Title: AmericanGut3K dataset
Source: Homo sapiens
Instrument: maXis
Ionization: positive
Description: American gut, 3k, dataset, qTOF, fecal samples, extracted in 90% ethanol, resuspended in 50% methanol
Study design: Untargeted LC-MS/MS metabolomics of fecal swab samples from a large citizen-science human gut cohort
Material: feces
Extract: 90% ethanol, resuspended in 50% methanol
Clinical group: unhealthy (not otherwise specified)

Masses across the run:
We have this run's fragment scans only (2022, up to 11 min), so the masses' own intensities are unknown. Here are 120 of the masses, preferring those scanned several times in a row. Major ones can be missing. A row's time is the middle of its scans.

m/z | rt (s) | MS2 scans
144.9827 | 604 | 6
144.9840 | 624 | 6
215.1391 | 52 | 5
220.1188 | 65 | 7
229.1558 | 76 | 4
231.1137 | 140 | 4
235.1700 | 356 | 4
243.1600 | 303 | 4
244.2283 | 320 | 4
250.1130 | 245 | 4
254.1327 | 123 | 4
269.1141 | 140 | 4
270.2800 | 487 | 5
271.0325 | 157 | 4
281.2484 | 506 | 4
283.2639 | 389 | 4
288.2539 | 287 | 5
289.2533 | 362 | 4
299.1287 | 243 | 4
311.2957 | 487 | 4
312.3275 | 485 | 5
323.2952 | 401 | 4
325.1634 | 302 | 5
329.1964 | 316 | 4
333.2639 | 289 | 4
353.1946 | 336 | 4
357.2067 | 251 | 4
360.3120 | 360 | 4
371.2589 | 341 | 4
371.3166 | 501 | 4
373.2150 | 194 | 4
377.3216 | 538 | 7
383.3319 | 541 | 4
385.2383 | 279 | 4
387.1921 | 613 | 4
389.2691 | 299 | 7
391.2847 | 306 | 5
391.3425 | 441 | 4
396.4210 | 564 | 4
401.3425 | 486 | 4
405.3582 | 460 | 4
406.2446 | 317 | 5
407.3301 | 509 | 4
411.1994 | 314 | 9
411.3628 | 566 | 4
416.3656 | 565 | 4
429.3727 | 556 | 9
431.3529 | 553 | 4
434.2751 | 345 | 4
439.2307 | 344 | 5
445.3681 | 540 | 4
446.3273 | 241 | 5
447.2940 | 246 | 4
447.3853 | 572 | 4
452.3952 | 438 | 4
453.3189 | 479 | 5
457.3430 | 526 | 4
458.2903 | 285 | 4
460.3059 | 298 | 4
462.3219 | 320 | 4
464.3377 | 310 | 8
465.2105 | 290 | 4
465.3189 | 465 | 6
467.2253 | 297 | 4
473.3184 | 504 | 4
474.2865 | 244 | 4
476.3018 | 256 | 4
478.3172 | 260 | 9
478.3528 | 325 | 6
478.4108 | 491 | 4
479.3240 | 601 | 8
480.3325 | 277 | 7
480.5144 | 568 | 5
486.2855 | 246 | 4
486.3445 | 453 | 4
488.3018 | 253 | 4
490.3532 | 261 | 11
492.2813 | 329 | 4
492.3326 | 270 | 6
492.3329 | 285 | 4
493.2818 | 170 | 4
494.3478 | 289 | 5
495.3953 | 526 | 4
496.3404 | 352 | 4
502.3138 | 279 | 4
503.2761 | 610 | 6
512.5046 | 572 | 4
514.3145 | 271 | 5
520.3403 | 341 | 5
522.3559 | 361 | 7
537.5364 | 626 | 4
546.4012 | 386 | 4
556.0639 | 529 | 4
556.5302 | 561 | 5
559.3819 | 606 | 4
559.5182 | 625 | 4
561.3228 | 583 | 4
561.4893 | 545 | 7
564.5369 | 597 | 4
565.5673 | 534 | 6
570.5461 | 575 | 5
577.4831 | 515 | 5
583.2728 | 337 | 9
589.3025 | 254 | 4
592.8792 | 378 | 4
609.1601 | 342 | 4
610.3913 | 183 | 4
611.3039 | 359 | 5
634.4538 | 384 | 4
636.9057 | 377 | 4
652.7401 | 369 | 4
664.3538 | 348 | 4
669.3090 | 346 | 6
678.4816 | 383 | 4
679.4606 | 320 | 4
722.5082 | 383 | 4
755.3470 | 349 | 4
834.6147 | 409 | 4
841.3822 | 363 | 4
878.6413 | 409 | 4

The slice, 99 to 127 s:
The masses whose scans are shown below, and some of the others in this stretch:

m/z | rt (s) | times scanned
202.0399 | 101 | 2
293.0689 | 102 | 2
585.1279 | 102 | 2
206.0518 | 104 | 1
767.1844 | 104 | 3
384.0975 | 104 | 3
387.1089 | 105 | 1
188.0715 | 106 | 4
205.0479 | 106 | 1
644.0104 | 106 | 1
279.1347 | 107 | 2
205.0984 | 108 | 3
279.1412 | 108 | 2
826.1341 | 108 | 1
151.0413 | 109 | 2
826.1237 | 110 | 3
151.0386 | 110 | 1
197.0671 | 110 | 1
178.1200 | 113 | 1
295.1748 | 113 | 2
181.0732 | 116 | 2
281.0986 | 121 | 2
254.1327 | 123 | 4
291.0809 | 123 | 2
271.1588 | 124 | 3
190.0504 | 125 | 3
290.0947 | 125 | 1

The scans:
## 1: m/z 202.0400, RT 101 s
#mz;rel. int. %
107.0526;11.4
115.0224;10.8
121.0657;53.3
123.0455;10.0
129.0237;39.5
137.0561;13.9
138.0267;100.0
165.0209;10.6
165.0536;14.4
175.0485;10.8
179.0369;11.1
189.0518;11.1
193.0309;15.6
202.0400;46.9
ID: Small ions: 123.0455 C7H7O2+.

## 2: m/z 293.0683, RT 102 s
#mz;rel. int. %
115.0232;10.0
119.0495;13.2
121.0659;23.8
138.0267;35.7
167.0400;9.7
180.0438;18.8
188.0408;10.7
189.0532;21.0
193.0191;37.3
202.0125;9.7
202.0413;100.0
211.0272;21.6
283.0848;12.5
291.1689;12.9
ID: Small ions: 121.0659 C8H9O+.

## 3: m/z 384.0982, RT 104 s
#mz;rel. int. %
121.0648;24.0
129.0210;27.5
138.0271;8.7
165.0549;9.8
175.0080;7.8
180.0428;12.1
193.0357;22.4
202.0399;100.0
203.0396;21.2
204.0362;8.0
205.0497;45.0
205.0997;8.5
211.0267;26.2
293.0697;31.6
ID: Unknown.

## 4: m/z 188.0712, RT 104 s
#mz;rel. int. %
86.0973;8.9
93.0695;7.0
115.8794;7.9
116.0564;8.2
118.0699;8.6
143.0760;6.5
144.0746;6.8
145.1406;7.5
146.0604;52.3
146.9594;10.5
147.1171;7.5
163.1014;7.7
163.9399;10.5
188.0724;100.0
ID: Best ion formula, uncertain: C11H10NO2+.

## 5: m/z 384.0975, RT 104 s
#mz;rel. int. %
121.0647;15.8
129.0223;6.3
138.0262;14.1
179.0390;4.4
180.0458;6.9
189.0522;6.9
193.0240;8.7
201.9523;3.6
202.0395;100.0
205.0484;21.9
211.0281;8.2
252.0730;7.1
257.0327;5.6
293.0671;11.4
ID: Tentative formulas, best first: C17H17F3N3O2S+, score 0.30.

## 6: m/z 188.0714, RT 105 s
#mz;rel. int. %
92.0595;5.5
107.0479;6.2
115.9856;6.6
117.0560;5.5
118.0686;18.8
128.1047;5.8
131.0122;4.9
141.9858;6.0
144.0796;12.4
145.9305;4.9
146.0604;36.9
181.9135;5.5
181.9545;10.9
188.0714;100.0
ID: Composition C11H10NO2+; not identified further.

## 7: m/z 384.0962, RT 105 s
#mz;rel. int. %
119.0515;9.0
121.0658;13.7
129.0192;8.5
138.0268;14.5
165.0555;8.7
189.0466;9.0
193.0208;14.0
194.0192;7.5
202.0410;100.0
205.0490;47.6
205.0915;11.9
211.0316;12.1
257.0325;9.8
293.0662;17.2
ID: Small ions: 121.0658 C8H9O+.

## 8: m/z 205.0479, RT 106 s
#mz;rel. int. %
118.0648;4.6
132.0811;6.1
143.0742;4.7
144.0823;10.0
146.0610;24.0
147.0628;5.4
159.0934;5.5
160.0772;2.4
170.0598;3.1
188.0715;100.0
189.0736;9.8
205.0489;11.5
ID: Unassigned.

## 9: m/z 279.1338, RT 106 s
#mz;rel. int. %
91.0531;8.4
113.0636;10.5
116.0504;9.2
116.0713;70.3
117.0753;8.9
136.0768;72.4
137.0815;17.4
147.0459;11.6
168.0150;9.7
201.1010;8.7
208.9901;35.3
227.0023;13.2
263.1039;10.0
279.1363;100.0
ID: Likely tyrosyl-proline, NC(Cc1ccc(O)cc1)C(=O)N1CCCC1C(=O)O or a close isomer (C14H18N2O4, [M+H]+). Likely class: Carboxylic acids and derivatives.
Peaks:
- 116.0504: C8H6N+ loss of C6H13NO4
- 116.0713: C5H10NO2+ loss of C9H9NO2
- 136.0768: C8H10NO+ loss of C6H9NO3
- 147.0459: C9H7O2+ loss of C5H12N2O2
- 263.1039: C13H15N2O4+ loss of CH4
- 279.1363: C14H19N2O4+ precursor
Candidates for C14H18N2O4 [M+H]+, with the chance of each:
- tyrosyl-proline, NC(Cc1ccc(O)cc1)C(=O)N1CCCC1C(=O)O, p=0.43
- other, p=0.57

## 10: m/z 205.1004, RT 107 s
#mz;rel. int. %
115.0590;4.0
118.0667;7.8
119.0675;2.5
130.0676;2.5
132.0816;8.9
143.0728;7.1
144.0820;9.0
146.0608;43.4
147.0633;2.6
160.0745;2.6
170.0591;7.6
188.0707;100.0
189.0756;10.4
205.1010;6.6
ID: Small ions: 118.0667 C8H8N+.

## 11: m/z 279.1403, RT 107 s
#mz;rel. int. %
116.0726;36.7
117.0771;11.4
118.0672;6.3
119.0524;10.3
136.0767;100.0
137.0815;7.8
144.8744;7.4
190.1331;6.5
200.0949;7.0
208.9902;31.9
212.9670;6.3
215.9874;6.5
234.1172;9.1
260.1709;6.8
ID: Not annotated.

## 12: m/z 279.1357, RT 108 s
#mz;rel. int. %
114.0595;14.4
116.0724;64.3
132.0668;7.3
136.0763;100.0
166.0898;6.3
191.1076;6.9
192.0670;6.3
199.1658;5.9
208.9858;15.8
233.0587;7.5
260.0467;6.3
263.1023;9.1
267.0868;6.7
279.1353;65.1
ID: [M+H]+ of C14H18N2O4; a weak lead is tyrosyl-proline, NC(Cc1ccc(O)cc1)C(=O)N1CCCC1C(=O)O or something close to it. This scan alone may not settle the call.
Peaks:
- 132.0668: C5H10NO3+ loss of C9H9NO
- 136.0763: C8H10NO+ loss of C6H9NO3
- 191.1076: C12H15O2+ loss of C2H4N2O2
- 192.0670: C10H10NO3+ loss of C4H9NO
- 279.1353: C14H19N2O4+ precursor
Candidates for C14H18N2O4 [M+H]+, with the chance of each:
- tyrosyl-proline, NC(Cc1ccc(O)cc1)C(=O)N1CCCC1C(=O)O, p=0.23
- other, p=0.77

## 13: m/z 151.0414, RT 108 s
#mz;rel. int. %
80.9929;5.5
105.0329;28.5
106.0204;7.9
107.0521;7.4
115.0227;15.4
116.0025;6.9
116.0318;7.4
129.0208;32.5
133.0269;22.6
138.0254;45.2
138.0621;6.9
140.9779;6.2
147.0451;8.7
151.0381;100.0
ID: Precursor loses CO2 to 107.0521, CH3NO to 106.0204.

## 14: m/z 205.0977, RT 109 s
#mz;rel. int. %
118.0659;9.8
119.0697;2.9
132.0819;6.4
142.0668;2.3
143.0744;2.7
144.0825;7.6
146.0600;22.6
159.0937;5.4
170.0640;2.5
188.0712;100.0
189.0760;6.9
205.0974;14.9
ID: [M+H]+ of Tryptophan (C11H12N2O2); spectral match. NC(Cc1c[nH]c2ccccc12)C(=O)O The isomer O=C(O)CNCc1c[nH]c2ccccc12 fits about as well.
Peaks:
- 118.0659: C8H8N+ loss of C3H5NO2
- 132.0819: C9H10N+ loss of C2H3NO2
- 144.0825: C10H10N+ loss of CH3NO2
- 146.0600: C9H8NO+ loss of C2H5NO
- 188.0712: C11H10NO2+ loss of NH3
- 205.0974: C11H13N2O2+ precursor

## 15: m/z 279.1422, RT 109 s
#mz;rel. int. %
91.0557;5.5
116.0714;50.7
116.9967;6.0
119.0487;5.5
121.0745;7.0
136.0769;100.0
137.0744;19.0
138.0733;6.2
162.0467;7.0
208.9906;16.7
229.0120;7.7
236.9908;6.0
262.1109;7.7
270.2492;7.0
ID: Small ions: 136.0769 C8H10NO+, 116.0714 C5H10NO2+, 91.0557 C7H7+. Often a marker: 136.0769 (tyrosine immonium); isomers are possible.

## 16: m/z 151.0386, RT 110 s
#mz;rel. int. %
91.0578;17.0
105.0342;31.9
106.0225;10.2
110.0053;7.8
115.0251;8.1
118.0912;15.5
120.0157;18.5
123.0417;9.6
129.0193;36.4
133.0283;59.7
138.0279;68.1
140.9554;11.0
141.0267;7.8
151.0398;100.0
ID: C8H7O3+; most likely C8H6O3 as [M+H]+. No structure assigned.

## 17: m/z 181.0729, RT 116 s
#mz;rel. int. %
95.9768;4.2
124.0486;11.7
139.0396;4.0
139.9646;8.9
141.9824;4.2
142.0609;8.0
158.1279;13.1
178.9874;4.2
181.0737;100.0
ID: Best ion formula, uncertain: C7H9N4O2+. This scan alone may not settle the call.

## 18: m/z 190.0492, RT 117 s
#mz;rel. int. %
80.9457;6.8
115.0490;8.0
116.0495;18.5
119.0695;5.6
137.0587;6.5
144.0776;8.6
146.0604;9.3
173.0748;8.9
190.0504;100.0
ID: C10H8NO3+; most likely C10H7NO3 as [M+H]+. No structure assigned.

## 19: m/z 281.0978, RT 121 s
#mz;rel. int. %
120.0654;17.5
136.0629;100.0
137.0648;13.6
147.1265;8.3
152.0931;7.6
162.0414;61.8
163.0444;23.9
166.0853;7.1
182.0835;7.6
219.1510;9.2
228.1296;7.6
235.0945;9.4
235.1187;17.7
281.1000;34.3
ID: Best ion formula, uncertain: C10H13N6O4+.
Peaks:
- 120.0654: C4H10NO3+ loss of C6H3N5O
- 136.0629: C5H6N5+ loss of C5H7NO4
- 152.0931: C6H10N5+ loss of C4H3NO4
- 162.0414: C6H4N5O+ loss of C4H9NO3
- 235.0945: C9H11N6O2+ loss of CH2O2
- 281.1000: C10H13N6O4+ precursor

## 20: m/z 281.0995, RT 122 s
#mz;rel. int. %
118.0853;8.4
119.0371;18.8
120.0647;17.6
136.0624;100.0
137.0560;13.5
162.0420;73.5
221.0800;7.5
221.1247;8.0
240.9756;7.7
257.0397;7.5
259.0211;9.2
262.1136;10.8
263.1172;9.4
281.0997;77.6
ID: Best ion formula, uncertain: C10H13N6O4+.
Peaks:
- 119.0371: C7H5NO+•
- 136.0624: C5H6N5+ loss of C5H7NO4
- 137.0560: C3H9N2O4+ loss of C7H4N4
- 162.0420: C6H4N5O+ loss of C4H9NO3
- 221.0800: C8H9N6O2+ loss of C2H4O2
- 281.0997: C10H13N6O4+ precursor
Candidates for C10H12N6O4 [M+H]+, with the chance of each:
- 3-hydroxy-2-(7H-purin-6-ylcarbamoylamino)butanoic acid, CC(O)C(NC(=O)Nc1ncnc2nc[nH]c12)C(=O)O, p=0.38
- 5-(6-aminopurin-9-yl)-3,4-dihydroxyoxolane-2-carboxamide, NC(=O)C1OC(n2cnc3c(N)ncnc32)C(O)C1O, p=0.04
- Nc1ncnc2c1ncn2C1OC(NC=O)C(O)C1O, p=0.03
- other, p=0.55

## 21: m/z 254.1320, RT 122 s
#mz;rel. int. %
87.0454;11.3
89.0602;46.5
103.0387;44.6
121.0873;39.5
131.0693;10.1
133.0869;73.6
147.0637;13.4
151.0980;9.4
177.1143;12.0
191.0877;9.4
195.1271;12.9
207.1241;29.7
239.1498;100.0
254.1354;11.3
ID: Unassigned.

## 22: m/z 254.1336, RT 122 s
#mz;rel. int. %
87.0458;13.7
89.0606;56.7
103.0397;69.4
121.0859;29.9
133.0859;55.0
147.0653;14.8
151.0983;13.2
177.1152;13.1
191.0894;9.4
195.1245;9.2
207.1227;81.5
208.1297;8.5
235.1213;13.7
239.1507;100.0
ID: Reads as magnesium adduct ion (MgC8H21N3O3Na+).

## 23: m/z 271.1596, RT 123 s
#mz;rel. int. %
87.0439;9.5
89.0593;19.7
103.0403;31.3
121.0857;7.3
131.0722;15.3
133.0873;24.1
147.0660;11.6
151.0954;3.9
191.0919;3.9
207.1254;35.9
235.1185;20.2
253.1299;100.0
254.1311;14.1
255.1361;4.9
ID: Not annotated.

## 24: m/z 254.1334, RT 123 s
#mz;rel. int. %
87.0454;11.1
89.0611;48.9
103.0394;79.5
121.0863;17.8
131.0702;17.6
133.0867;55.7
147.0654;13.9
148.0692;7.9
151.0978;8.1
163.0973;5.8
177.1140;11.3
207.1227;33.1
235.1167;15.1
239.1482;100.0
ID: Small ions: 121.0863 C5H13O3+, 103.0394 C4H7O3+.

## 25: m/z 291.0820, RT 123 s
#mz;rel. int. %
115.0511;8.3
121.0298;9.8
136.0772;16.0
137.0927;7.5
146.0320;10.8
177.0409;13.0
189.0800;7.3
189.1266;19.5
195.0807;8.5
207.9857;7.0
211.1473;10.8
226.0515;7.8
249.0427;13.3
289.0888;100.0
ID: Small ions: 136.0772 C8H10NO+. Often a marker: 136.0772 (tyrosine immonium); isomers are possible.

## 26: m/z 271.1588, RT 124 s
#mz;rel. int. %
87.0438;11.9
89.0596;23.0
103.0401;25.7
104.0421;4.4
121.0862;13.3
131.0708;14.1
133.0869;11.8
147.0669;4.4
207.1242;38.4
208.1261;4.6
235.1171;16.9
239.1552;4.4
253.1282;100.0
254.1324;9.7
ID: Small ions: 121.0862 C5H13O3+.

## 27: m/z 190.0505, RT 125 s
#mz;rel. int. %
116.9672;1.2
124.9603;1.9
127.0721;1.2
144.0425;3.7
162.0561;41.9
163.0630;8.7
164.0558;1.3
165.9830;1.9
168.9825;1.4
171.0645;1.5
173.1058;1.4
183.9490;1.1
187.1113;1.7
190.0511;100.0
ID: [M+H]+ of C10H7NO3, probably Kynurenic acid, O=C(O)c1cc(=O)c2ccccc2[nH]1. Likely class: Quinolines and derivatives. This scan alone may not settle the call.
Peaks:
- 162.0561: C9H8NO2+ loss of CO
- 190.0511: C10H8NO3+ precursor
Candidates for C10H7NO3 [M+H]+, with the chance of each:
- Kynurenic acid, O=C(O)c1cc(=O)c2ccccc2[nH]1, p=0.74
- 8-hydroxy-2-quinolinecarboxylic acid, O=C(O)c1ccc2cccc(O)c2n1, p=0.05
- other, p=0.21

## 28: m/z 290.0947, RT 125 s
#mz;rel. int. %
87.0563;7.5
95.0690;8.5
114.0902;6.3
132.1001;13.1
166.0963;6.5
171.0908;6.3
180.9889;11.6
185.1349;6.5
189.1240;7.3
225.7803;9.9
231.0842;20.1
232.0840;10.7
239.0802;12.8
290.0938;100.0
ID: Small ions: 87.0563 C3H7N2O+.

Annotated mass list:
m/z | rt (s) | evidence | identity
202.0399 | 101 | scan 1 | unknown
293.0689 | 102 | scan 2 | unknown
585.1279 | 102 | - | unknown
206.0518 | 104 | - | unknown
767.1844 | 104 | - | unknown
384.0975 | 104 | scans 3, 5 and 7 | unknown
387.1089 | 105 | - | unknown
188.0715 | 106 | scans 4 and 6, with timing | probably [M+H-NH3]+ of the molecule that gives 205.0984 (putatively Tryptophan or an isomer)
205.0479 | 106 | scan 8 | unknown
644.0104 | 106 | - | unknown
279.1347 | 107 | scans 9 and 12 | likely tyrosyl-proline or an isomer, C14H18N2O4 [M+H]+
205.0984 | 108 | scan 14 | putatively Tryptophan or an isomer, C11H12N2O2 [M+H]+
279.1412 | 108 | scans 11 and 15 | unknown
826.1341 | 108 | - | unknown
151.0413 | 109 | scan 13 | unknown
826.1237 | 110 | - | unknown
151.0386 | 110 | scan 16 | probably C8H6O3 [M+H]+
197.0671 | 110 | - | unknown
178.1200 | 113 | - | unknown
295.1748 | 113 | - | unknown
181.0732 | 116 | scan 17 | tentatively C7H9N4O2+
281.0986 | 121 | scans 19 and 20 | tentatively C10H13N6O4+
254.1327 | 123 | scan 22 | probably a magnesium adduct ion
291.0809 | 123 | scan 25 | unknown
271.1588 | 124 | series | probably an ethoxylated polymer, one of a series 44.026 Da apart in neutral mass
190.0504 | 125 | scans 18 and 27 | likely Kynurenic acid, C10H7NO3 [M+H]+
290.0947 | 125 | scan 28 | unknown

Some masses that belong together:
- At 108 s, 2 masses probably come from one molecule, putatively Tryptophan or an isomer (C11H12N2O2): 205.0984 [M+H]+ and 188.0715 [M+H-NH3]+.